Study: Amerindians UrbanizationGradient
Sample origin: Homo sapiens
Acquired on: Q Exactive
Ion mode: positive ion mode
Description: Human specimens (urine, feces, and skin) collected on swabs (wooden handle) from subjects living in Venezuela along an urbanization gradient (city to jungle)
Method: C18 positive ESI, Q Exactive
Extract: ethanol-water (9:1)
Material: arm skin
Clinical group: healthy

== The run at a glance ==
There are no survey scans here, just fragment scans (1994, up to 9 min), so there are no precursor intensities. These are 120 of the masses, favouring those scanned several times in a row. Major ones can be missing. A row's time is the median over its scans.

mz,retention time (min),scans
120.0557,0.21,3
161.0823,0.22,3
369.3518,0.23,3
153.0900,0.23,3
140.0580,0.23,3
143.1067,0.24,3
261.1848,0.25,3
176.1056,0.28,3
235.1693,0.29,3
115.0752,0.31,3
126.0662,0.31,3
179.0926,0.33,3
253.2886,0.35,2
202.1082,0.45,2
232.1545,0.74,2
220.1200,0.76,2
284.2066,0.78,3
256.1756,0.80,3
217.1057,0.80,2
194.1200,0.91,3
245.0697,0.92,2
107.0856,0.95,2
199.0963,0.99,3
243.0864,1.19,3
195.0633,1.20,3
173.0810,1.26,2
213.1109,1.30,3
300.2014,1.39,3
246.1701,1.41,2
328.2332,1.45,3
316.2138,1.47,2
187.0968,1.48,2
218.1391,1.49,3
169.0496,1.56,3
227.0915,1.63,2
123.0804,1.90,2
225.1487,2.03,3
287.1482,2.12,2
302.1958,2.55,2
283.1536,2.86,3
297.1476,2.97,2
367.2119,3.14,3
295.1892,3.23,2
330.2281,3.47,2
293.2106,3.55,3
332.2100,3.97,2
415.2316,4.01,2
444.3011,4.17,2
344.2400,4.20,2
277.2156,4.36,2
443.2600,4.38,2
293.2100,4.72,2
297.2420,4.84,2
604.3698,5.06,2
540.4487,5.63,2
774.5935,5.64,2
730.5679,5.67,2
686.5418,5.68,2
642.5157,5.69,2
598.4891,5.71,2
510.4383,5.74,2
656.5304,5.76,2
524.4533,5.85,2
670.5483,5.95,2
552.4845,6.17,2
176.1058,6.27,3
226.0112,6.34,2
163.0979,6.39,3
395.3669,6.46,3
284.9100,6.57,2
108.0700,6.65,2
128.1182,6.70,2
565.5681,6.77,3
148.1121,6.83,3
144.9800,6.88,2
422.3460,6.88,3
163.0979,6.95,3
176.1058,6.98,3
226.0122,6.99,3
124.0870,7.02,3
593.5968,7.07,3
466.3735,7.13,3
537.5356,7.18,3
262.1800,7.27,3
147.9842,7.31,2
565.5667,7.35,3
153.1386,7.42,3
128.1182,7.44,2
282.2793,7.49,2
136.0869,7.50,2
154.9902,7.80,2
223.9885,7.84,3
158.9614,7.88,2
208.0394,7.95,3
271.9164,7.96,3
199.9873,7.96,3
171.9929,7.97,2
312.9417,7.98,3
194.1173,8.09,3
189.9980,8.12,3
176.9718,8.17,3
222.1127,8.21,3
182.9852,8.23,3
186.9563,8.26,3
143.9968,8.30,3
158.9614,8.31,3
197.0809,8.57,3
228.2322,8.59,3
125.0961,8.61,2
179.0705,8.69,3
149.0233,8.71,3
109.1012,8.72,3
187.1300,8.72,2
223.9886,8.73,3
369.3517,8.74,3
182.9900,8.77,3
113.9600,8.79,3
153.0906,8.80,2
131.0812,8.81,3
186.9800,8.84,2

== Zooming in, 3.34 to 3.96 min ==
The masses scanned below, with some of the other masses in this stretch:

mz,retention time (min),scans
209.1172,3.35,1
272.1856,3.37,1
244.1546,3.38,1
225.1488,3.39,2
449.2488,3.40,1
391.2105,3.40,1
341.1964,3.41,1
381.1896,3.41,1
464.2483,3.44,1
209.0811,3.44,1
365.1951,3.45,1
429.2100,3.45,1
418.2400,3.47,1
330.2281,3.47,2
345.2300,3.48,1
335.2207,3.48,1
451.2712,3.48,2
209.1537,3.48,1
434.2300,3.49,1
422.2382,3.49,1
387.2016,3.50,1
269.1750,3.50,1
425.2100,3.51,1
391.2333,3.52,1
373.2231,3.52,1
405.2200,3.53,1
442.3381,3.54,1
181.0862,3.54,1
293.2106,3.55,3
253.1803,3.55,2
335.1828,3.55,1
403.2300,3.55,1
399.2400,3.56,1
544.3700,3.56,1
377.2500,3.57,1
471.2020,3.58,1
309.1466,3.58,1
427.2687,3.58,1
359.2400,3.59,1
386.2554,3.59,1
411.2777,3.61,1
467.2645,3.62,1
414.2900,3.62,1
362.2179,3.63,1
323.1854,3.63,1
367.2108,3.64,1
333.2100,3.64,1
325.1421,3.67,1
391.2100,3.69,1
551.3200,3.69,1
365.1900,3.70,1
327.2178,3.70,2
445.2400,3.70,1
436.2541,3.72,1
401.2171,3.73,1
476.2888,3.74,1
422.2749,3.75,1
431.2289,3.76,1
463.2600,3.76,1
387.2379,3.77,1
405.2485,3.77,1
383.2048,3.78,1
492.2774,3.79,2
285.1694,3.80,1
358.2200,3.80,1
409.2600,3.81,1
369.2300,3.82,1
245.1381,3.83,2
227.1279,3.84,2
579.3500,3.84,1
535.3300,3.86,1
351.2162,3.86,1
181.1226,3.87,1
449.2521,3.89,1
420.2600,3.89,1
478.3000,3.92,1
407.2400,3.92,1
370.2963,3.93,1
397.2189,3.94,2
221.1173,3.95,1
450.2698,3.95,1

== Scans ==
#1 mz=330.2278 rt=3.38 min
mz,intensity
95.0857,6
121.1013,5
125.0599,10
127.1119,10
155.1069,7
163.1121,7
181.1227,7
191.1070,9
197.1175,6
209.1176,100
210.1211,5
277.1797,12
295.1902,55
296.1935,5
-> Likely formula C17H28O5 ([M+NH4]+, ion C17H32NO5+). Much of the strong signal is not assigned to this ion.

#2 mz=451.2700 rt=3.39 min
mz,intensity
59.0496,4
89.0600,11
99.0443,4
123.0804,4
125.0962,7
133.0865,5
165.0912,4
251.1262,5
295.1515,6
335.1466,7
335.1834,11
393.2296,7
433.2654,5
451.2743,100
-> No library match. Formula: undetermined. Small ions: 133.0865 C6H13O3+, 99.0443 C5H7O2+, 89.0600 C4H9O2+, 59.0496 C3H7O+. Often a marker: 133.0865 (polyethylene glycol unit), 89.0600 (polyethylene glycol unit); isomers are possible.

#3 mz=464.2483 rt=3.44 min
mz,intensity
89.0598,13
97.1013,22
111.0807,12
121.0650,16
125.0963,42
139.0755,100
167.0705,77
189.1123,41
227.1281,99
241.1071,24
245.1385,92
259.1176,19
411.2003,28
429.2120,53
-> Tentative composition C21H38NO10+.
Annotated peaks:
- 89.0598 C4H9O2+
- 97.1013 C7H13+
- 111.0807 C7H11O+
- 121.0650 C8H9O+
- 139.0755 C8H11O2+
- 167.0705 C9H11O3+
- 189.1123 C9H17O4+
- 227.1281 C12H19O4+
- 241.1071 C12H17O5+
- 245.1385 C12H21O5+
- 259.1176 C12H19O6+
- 411.2003 C21H31O8+ loss of 2 H2O + NH3
- 429.2120 C21H33O9+ loss of H2O + NH3

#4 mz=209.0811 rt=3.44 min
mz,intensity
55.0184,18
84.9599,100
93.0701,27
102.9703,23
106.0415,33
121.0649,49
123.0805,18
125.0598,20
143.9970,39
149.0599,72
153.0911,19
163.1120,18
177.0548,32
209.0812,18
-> Composition C11H13O4+; not identified further. Confidence 0.99.
Annotated peaks:
- 55.0184 C3H3O+
- 93.0701 C7H9+
- 106.0415 C7H6O+•
- 121.0649 C8H9O+ loss of C3H4O3
- 125.0598 C7H9O2+ loss of C4H4O2
- 149.0599 C9H9O2+ loss of C2H4O2
- 153.0911 C9H13O2+ loss of C2O2
- 177.0548 C10H9O3+ loss of CH4O
- 209.0812 C11H13O4+ precursor

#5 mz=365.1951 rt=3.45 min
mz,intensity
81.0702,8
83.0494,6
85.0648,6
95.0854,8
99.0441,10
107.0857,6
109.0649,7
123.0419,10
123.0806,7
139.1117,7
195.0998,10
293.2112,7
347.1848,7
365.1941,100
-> Tentative composition C20H29O6+. This scan alone may not settle the call. Confidence 0.89.
Annotated peaks:
- 81.0702 C6H9+
- 83.0494 C5H7O+
- 85.0648 C5H9O+
- 95.0854 C7H11+
- 99.0441 C5H7O2+
- 107.0857 C8H11+
- 109.0649 C7H9O+
- 139.1117 C9H15O+
- 293.2112 C18H29O3+ loss of C2O3
- 347.1848 C20H27O5+ loss of H2O
- 365.1941 C20H29O6+ precursor

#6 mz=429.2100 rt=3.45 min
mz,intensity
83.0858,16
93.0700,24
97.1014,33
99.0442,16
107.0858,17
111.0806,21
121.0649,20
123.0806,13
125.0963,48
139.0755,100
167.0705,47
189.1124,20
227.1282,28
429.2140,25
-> Tentative composition C21H33O9+. This scan alone may not settle the call. Confidence 0.76.
Annotated peaks:
- 83.0858 C6H11+
- 93.0700 C7H9+
- 97.1014 C7H13+
- 99.0442 C5H7O2+
- 107.0858 C8H11+
- 111.0806 C7H11O+
- 121.0649 C8H9O+
- 139.0755 C8H11O2+
- 167.0705 C9H11O3+
- 189.1124 C9H17O4+
- 227.1282 C12H19O4+
- 429.2140 C21H33O9+ precursor

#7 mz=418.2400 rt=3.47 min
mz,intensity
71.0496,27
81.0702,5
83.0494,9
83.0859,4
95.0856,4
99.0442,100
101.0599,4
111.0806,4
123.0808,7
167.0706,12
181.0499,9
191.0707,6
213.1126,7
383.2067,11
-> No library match. Tentative formulas, best first: C18H37NNaO8+, score 0.11. Small ions: 99.0442 C5H7O2+, 83.0494 C5H7O+, 71.0496 C4H7O+.

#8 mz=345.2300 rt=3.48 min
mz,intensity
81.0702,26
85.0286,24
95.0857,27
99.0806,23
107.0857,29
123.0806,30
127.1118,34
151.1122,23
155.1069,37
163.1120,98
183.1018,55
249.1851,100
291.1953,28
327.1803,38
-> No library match. Formula: undetermined. Small ions: 155.1069 C9H15O2+, 151.1122 C10H15O+, 107.0857 C8H11+, 95.0857 C7H11+, 85.0286 C4H5O2+, 81.0702 C6H9+.

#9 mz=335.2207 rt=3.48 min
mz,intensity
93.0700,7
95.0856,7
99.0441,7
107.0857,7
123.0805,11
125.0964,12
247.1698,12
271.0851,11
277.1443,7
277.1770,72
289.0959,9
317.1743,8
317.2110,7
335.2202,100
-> Composition C20H31O4+; not identified further. This scan alone may not settle the call.

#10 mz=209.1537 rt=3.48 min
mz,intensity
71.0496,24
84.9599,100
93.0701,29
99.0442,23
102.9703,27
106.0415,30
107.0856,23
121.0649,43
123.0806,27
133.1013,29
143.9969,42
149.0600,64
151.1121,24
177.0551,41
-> Likely formula C13H20O2 ([M+H]+, ion C13H21O2+). Confidence 0.82.
Annotated peaks:
- 71.0496 C4H7O+
- 93.0701 C7H9+
- 99.0442 C5H7O2+
- 106.0415 C7H6O+•
- 107.0856 C8H11+
- 121.0649 C8H9O+ loss of C5H12O
- 133.1013 C10H13+ loss of C3H8O2
- 151.1121 C10H15O+ loss of C3H6O

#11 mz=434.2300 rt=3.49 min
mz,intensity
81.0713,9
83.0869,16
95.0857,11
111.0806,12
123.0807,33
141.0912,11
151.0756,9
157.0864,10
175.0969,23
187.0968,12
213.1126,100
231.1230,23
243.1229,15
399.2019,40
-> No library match. Formula: undetermined. Small ions: 157.0864 C8H13O3+, 111.0806 C7H11O+, 95.0857 C7H11+.

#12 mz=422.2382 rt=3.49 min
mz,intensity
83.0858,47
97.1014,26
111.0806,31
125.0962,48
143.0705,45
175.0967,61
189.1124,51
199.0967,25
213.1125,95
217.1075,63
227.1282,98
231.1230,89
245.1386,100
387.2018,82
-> Tentative composition C19H36NO9+.
Annotated peaks:
- 83.0858 C6H11+
- 97.1014 C7H13+
- 111.0806 C7H11O+
- 143.0705 C7H11O3+
- 175.0967 C8H15O4+
- 189.1124 C9H17O4+
- 199.0967 C10H15O4+
- 213.1125 C11H17O4+
- 217.1075 C10H17O5+
- 227.1282 C12H19O4+
- 231.1230 C11H19O5+
- 245.1386 C12H21O5+
- 387.2018 C19H31O8+ loss of H2O + NH3

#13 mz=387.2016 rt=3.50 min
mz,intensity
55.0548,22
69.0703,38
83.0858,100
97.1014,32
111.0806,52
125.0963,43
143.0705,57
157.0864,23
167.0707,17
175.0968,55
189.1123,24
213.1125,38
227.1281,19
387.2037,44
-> Likely formula C19H30O8 ([M+H]+, ion C19H31O8+). Confidence 0.79.
Annotated peaks:
- 55.0548 C4H7+
- 69.0703 C5H9+
- 83.0858 C6H11+
- 97.1014 C7H13+
- 111.0806 C7H11O+
- 143.0705 C7H11O3+
- 157.0864 C8H13O3+
- 167.0707 C9H11O3+
- 175.0968 C8H15O4+
- 189.1123 C9H17O4+
- 213.1125 C11H17O4+
- 227.1281 C12H19O4+
- 387.2037 C19H31O8+ precursor

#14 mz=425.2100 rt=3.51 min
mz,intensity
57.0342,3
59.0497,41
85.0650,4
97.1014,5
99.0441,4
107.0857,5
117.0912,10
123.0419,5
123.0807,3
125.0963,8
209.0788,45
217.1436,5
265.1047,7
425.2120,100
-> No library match. Formula: undetermined. Small ions: 117.0912 C6H13O2+, 107.0857 C8H11+, 97.1014 C7H13+, 85.0650 C5H9O+, 59.0497 C3H7O+, 57.0342 C3H5O+.

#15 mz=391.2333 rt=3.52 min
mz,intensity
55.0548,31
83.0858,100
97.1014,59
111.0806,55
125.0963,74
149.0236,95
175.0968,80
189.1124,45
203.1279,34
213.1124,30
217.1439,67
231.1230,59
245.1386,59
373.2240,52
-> Tentative composition C19H35O8+.
Annotated peaks:
- 55.0548 C4H7+
- 83.0858 C6H11+
- 97.1014 C7H13+
- 111.0806 C7H11O+
- 149.0236 C8H5O3+
- 175.0968 C8H15O4+
- 189.1124 C9H17O4+
- 203.1279 C10H19O4+
- 213.1124 C11H17O4+
- 217.1439 C11H21O4+
- 231.1230 C11H19O5+
- 245.1386 C12H21O5+
- 373.2240 C19H33O7+ loss of H2O

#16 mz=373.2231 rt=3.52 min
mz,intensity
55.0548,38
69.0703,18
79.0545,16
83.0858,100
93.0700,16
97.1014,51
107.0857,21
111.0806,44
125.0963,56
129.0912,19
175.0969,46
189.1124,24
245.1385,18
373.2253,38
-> Tentative composition C19H33O7+. Confidence 0.88.
Annotated peaks:
- 55.0548 C4H7+
- 69.0703 C5H9+
- 79.0545 C6H7+
- 83.0858 C6H11+
- 93.0700 C7H9+
- 97.1014 C7H13+
- 107.0857 C8H11+
- 111.0806 C7H11O+
- 129.0912 C7H13O2+
- 175.0969 C8H15O4+
- 189.1124 C9H17O4+
- 245.1385 C12H21O5+
- 373.2253 C19H33O7+ precursor

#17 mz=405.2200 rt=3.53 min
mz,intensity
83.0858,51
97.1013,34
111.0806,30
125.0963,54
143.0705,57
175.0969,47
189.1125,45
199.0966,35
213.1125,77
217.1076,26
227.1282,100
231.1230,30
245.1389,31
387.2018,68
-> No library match. Formula: undetermined. Small ions: 143.0705 C7H11O3+, 111.0806 C7H11O+, 97.1013 C7H13+, 83.0858 C6H11+.

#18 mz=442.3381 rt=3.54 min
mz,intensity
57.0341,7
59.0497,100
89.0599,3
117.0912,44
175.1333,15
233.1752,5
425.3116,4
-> [M+NH4]+ of C21H44O8, probably PPG (7), CC(O)COC(C)COC(C)COC(C)COC(C)COC(C)COC(C)CO. Confidence 0.85.
Ranked candidates for C21H44O8 [M+NH4]+:
- PPG (7), CC(O)COC(C)COC(C)COC(C)COC(C)COC(C)COC(C)CO (0.85)
- CC(O)COCC(C)OCC(C)OCC(C)OCC(C)OCC(C)OCC(C)O (0.03)
- not listed (0.12)
Annotated peaks:
- 57.0341 C3H5O+
- 59.0497 C3H7O+
- 117.0912 C6H13O2+
- 175.1333 C9H19O3+
- 233.1752 C12H25O4+

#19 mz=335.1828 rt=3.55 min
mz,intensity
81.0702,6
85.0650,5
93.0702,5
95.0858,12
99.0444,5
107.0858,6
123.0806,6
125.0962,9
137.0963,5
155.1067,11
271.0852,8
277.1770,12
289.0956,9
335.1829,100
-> Elutes with scan 1, and the two masses fit one molecule, C17H28O5, as [M+NH4]+ there and [M+Na]+ here. So this ion is probably C17H28NaO5+.
Annotated peaks:
- 81.0702 C6H9+
- 85.0650 C5H9O+
- 93.0702 C7H9+
- 95.0858 C7H11+
- 99.0444 C5H7O2+
- 107.0858 C8H11+
- 137.0963 C9H13O+
- 155.1067 C9H15O2+
- 277.1770 C15H26NaO3+ loss of C2H2O2
- 335.1829 C17H28NaO5+ precursor

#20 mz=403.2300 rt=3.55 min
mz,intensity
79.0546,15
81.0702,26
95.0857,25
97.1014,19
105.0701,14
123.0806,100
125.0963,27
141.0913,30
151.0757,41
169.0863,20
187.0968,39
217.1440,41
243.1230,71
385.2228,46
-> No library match. Formula: undetermined. Small ions: 141.0913 C8H13O2+, 105.0701 C8H9+, 97.1014 C7H13+, 95.0857 C7H11+, 81.0702 C6H9+, 79.0546 C6H7+.

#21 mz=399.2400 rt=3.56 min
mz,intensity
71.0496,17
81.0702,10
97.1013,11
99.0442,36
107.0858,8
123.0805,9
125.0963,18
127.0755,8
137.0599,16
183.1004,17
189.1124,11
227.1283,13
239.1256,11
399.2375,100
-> Likely formula C21H34O7 ([M+H]+, ion C21H35O7+). Confidence 0.70.
Annotated peaks:
- 71.0496 C4H7O+
- 81.0702 C6H9+
- 97.1013 C7H13+
- 99.0442 C5H7O2+
- 107.0858 C8H11+
- 127.0755 C7H11O2+
- 137.0599 C8H9O2+
- 189.1124 C9H17O4+
- 227.1283 C12H19O4+
- 399.2375 C21H35O7+ precursor

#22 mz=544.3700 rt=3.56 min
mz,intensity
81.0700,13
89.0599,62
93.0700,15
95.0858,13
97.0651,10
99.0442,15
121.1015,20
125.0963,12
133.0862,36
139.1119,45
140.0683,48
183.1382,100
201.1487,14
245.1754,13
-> Likely formula C25H50O11 ([M+NH4]+, ion C25H54NO11+). Confidence 0.94.
Annotated peaks:
- 81.0700 C6H9+
- 89.0599 C4H9O2+
- 93.0700 C7H9+
- 95.0858 C7H11+
- 97.0651 C6H9O+
- 99.0442 C5H7O2+
- 121.1015 C9H13+
- 133.0862 C6H13O3+
- 139.1119 C9H15O+
- 183.1382 C11H19O2+
- 201.1487 C11H21O3+
- 245.1754 C13H25O4+

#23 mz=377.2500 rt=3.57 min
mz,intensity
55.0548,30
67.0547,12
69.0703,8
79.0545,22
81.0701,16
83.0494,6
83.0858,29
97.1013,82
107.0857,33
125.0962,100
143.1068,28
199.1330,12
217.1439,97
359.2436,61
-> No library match. Formula: undetermined. Small ions: 107.0857 C8H11+, 97.1013 C7H13+, 83.0858 C6H11+, 83.0494 C5H7O+, 81.0701 C6H9+, 79.0545 C6H7+, 69.0703 C5H9+, 67.0547 C5H7+, 55.0548 C4H7+.

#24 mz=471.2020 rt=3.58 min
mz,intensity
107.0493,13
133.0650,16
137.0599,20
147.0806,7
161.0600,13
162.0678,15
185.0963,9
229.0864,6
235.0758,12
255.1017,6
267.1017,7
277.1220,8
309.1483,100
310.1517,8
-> Tentative composition C26H31O8+. Confidence 0.75.
Annotated peaks:
- 107.0493 C7H7O+
- 133.0650 C9H9O+
- 137.0599 C8H9O2+
- 147.0806 C10H11O+
- 161.0600 C10H9O2+
- 162.0678 C10H10O2+•
- 185.0963 C13H13O+
- 229.0864 C14H13O3+
- 235.0758 C16H11O2+
- 255.1017 C16H15O3+
- 267.1017 C17H15O3+
- 277.1220 C19H17O2+
- 309.1483 C20H21O3+

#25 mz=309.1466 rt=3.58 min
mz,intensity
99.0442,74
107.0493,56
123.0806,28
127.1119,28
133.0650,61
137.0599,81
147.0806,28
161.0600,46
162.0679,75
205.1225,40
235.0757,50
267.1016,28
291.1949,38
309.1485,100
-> Tentative composition C20H21O3+. This scan alone may not settle the call. Confidence 0.89.
Annotated peaks:
- 99.0442 C5H7O2+
- 107.0493 C7H7O+
- 127.1119 C8H15O+
- 133.0650 C9H9O+
- 137.0599 C8H9O2+
- 147.0806 C10H11O+
- 161.0600 C10H9O2+
- 162.0679 C10H10O2+•
- 205.1225 C13H17O2+
- 235.0757 C16H11O2+ loss of C4H10O
- 267.1016 C17H15O3+ loss of C3H6
- 309.1485 C20H21O3+ precursor

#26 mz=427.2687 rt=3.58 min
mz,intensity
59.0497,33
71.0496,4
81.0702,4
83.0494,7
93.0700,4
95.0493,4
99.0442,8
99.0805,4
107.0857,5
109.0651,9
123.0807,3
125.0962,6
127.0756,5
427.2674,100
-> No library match. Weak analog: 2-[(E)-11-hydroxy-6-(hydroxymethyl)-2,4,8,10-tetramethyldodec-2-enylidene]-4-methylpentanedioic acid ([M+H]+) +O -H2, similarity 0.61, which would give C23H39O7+. Tentative formulas, best first: C23H39O7+, score 0.81. Under C23H39O7+: fragments: 127.0756 C7H11O2+, 109.0651 C7H9O+, 107.0857 C8H11+, 99.0805 C6H11O+, 99.0442 C5H7O2+, 95.0493 C6H7O+, 93.0700 C7H9+, 83.0494 C5H7O+, 81.0702 C6H9+, 71.0496 C4H7O+, 59.0497 C3H7O+.

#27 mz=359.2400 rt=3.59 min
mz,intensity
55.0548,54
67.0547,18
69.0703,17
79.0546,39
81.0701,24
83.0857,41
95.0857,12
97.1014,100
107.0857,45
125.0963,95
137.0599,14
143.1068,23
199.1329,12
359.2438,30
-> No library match. Formula: undetermined. Small ions: 107.0857 C8H11+, 97.1014 C7H13+, 95.0857 C7H11+, 83.0857 C6H11+, 81.0701 C6H9+, 79.0546 C6H7+, 69.0703 C5H9+, 67.0547 C5H7+, 55.0548 C4H7+.

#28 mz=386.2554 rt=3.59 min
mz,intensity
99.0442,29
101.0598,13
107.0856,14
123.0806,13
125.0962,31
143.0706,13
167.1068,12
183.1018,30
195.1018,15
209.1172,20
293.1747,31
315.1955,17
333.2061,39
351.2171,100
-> Tentative composition C20H36NO6+. Confidence 0.85.
Annotated peaks:
- 99.0442 C5H7O2+
- 101.0598 C5H9O2+
- 107.0856 C8H11+
- 143.0706 C7H11O3+
- 167.1068 C10H15O2+
- 183.1018 C10H15O3+
- 195.1018 C11H15O3+
- 209.1172 C12H17O3+
- 293.1747 C17H25O4+
- 315.1955 C20H27O3+
- 333.2061 C20H29O4+ loss of 2 H2O + NH3
- 351.2171 C20H31O5+ loss of H2O + NH3

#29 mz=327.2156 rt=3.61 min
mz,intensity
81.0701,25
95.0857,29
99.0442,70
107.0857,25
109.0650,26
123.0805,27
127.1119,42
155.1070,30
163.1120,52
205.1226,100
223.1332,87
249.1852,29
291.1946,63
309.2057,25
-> Composition C18H31O5+; not identified further. Confidence 0.96.
Annotated peaks:
- 81.0701 C6H9+
- 95.0857 C7H11+
- 99.0442 C5H7O2+
- 107.0857 C8H11+
- 109.0650 C7H9O+
- 127.1119 C8H15O+
- 155.1070 C9H15O2+
- 163.1120 C11H15O+
- 223.1332 C13H19O3+
- 249.1852 C16H25O2+ loss of C2H6O3
- 291.1946 C18H27O3+ loss of 2 H2O
- 309.2057 C18H29O4+ loss of H2O

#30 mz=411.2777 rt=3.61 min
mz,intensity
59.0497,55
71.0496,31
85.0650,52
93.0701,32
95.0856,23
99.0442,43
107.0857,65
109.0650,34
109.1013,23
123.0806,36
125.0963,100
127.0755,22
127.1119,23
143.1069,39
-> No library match. Formula: undetermined. Small ions: 143.1069 C8H15O2+, 109.1013 C8H13+, 109.0650 C7H9O+, 107.0857 C8H11+, 99.0442 C5H7O2+, 95.0856 C7H11+, 93.0701 C7H9+, 85.0650 C5H9O+, 71.0496 C4H7O+, 59.0497 C3H7O+.

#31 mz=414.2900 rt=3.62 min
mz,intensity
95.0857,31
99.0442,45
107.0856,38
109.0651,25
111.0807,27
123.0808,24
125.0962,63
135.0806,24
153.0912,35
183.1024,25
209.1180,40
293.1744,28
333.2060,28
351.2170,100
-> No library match. Formula: undetermined. Small ions: 111.0807 C7H11O+, 109.0651 C7H9O+, 107.0856 C8H11+, 99.0442 C5H7O2+, 95.0857 C7H11+.

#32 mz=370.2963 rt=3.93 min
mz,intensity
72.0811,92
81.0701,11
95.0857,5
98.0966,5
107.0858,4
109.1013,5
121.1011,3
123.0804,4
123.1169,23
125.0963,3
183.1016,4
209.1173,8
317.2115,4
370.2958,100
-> Level 3: C21H39NO4 | [M+H]+ | Methyl 1,2,2,6,6-pentamethyl-4-piperidinyl sebacate or isomer | N1(C)C(C)(C)CC(OC(=O)CCCCCCCCC(=O)OC)CC1(C)C.
Annotated peaks:
- 72.0811 C4H10N+
- 81.0701 C6H9+
- 95.0857 C7H11+
- 98.0966 C6H12N+
- 121.1011 C9H13+
- 123.1169 C9H15+
- 370.2958 C21H40NO4+ precursor

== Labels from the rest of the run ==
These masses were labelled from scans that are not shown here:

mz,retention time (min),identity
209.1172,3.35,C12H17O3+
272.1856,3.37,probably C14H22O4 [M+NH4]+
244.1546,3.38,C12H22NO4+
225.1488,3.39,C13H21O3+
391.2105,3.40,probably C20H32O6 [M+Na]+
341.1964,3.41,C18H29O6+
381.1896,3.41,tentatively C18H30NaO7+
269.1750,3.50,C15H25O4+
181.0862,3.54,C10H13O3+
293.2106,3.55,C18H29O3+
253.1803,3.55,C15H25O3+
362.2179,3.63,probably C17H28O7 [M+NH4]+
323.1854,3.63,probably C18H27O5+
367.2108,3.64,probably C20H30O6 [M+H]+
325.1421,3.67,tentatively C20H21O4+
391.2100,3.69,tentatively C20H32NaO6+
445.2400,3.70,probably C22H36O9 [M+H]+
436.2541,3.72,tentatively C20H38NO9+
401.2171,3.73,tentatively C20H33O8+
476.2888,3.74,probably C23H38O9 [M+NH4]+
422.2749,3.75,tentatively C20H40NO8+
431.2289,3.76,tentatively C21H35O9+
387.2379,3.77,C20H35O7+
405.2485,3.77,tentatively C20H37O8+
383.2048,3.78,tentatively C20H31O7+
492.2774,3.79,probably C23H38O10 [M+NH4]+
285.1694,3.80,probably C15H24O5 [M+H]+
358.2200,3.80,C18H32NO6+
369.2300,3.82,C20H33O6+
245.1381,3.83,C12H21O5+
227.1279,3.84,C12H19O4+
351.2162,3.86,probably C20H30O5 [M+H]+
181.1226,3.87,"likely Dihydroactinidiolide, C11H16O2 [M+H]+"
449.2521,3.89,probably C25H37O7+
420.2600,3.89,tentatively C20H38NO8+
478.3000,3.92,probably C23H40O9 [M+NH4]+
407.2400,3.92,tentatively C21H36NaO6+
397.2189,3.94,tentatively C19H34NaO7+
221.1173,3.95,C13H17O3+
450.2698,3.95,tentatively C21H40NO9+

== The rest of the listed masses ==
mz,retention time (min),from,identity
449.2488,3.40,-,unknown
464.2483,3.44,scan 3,tentatively C21H38NO10+
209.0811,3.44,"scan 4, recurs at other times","C11H13O4+ (perhaps background, or a peak's tail)"
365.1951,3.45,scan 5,tentatively C20H29O6+
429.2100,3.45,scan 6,tentatively C21H33O9+
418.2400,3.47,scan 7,unknown
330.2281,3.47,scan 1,probably C17H28O5 [M+NH4]+ (the spectrum may be mixed)
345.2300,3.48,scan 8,unknown
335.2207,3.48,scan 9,probably C20H31O4+
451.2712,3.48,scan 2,unknown
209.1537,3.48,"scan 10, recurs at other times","probably C13H20O2 [M+H]+ (perhaps background, or a peak's tail)"
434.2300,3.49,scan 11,unknown
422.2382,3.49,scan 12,tentatively C19H36NO9+
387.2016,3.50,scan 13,probably C19H30O8 [M+H]+
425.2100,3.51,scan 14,unknown
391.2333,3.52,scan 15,tentatively C19H35O8+
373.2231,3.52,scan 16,tentatively C19H33O7+
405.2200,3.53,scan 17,unknown
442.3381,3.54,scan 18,"likely PPG (7), C21H44O8 [M+NH4]+, usually a lab contaminant"
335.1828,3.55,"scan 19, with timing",probably [M+Na]+ of the molecule that gives 330.2281 (C17H28O5)
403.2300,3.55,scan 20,unknown
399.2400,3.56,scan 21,probably C21H34O7 [M+H]+
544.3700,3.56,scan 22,probably C25H50O11 [M+NH4]+
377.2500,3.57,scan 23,unknown
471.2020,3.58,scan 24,tentatively C26H31O8+
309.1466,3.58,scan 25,tentatively C20H21O3+
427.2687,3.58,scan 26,unknown
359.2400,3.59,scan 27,unknown
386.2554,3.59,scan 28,tentatively C20H36NO6+
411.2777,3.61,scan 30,unknown
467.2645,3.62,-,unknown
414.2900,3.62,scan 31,unknown
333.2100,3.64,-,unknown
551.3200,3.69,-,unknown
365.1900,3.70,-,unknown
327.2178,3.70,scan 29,C18H31O5+
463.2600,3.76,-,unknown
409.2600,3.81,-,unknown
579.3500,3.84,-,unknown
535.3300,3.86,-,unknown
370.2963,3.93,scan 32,"tentatively Methyl 1,2,2,6,6-pentamethyl-4-piperidinyl sebacate or an isomer, C21H39NO4 [M+H]+, usually a lab contaminant"

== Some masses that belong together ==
- At 3.47 min, 2 masses probably come from one molecule, C17H28O5: 330.2281 [M+NH4]+ and 335.1828 [M+Na]+.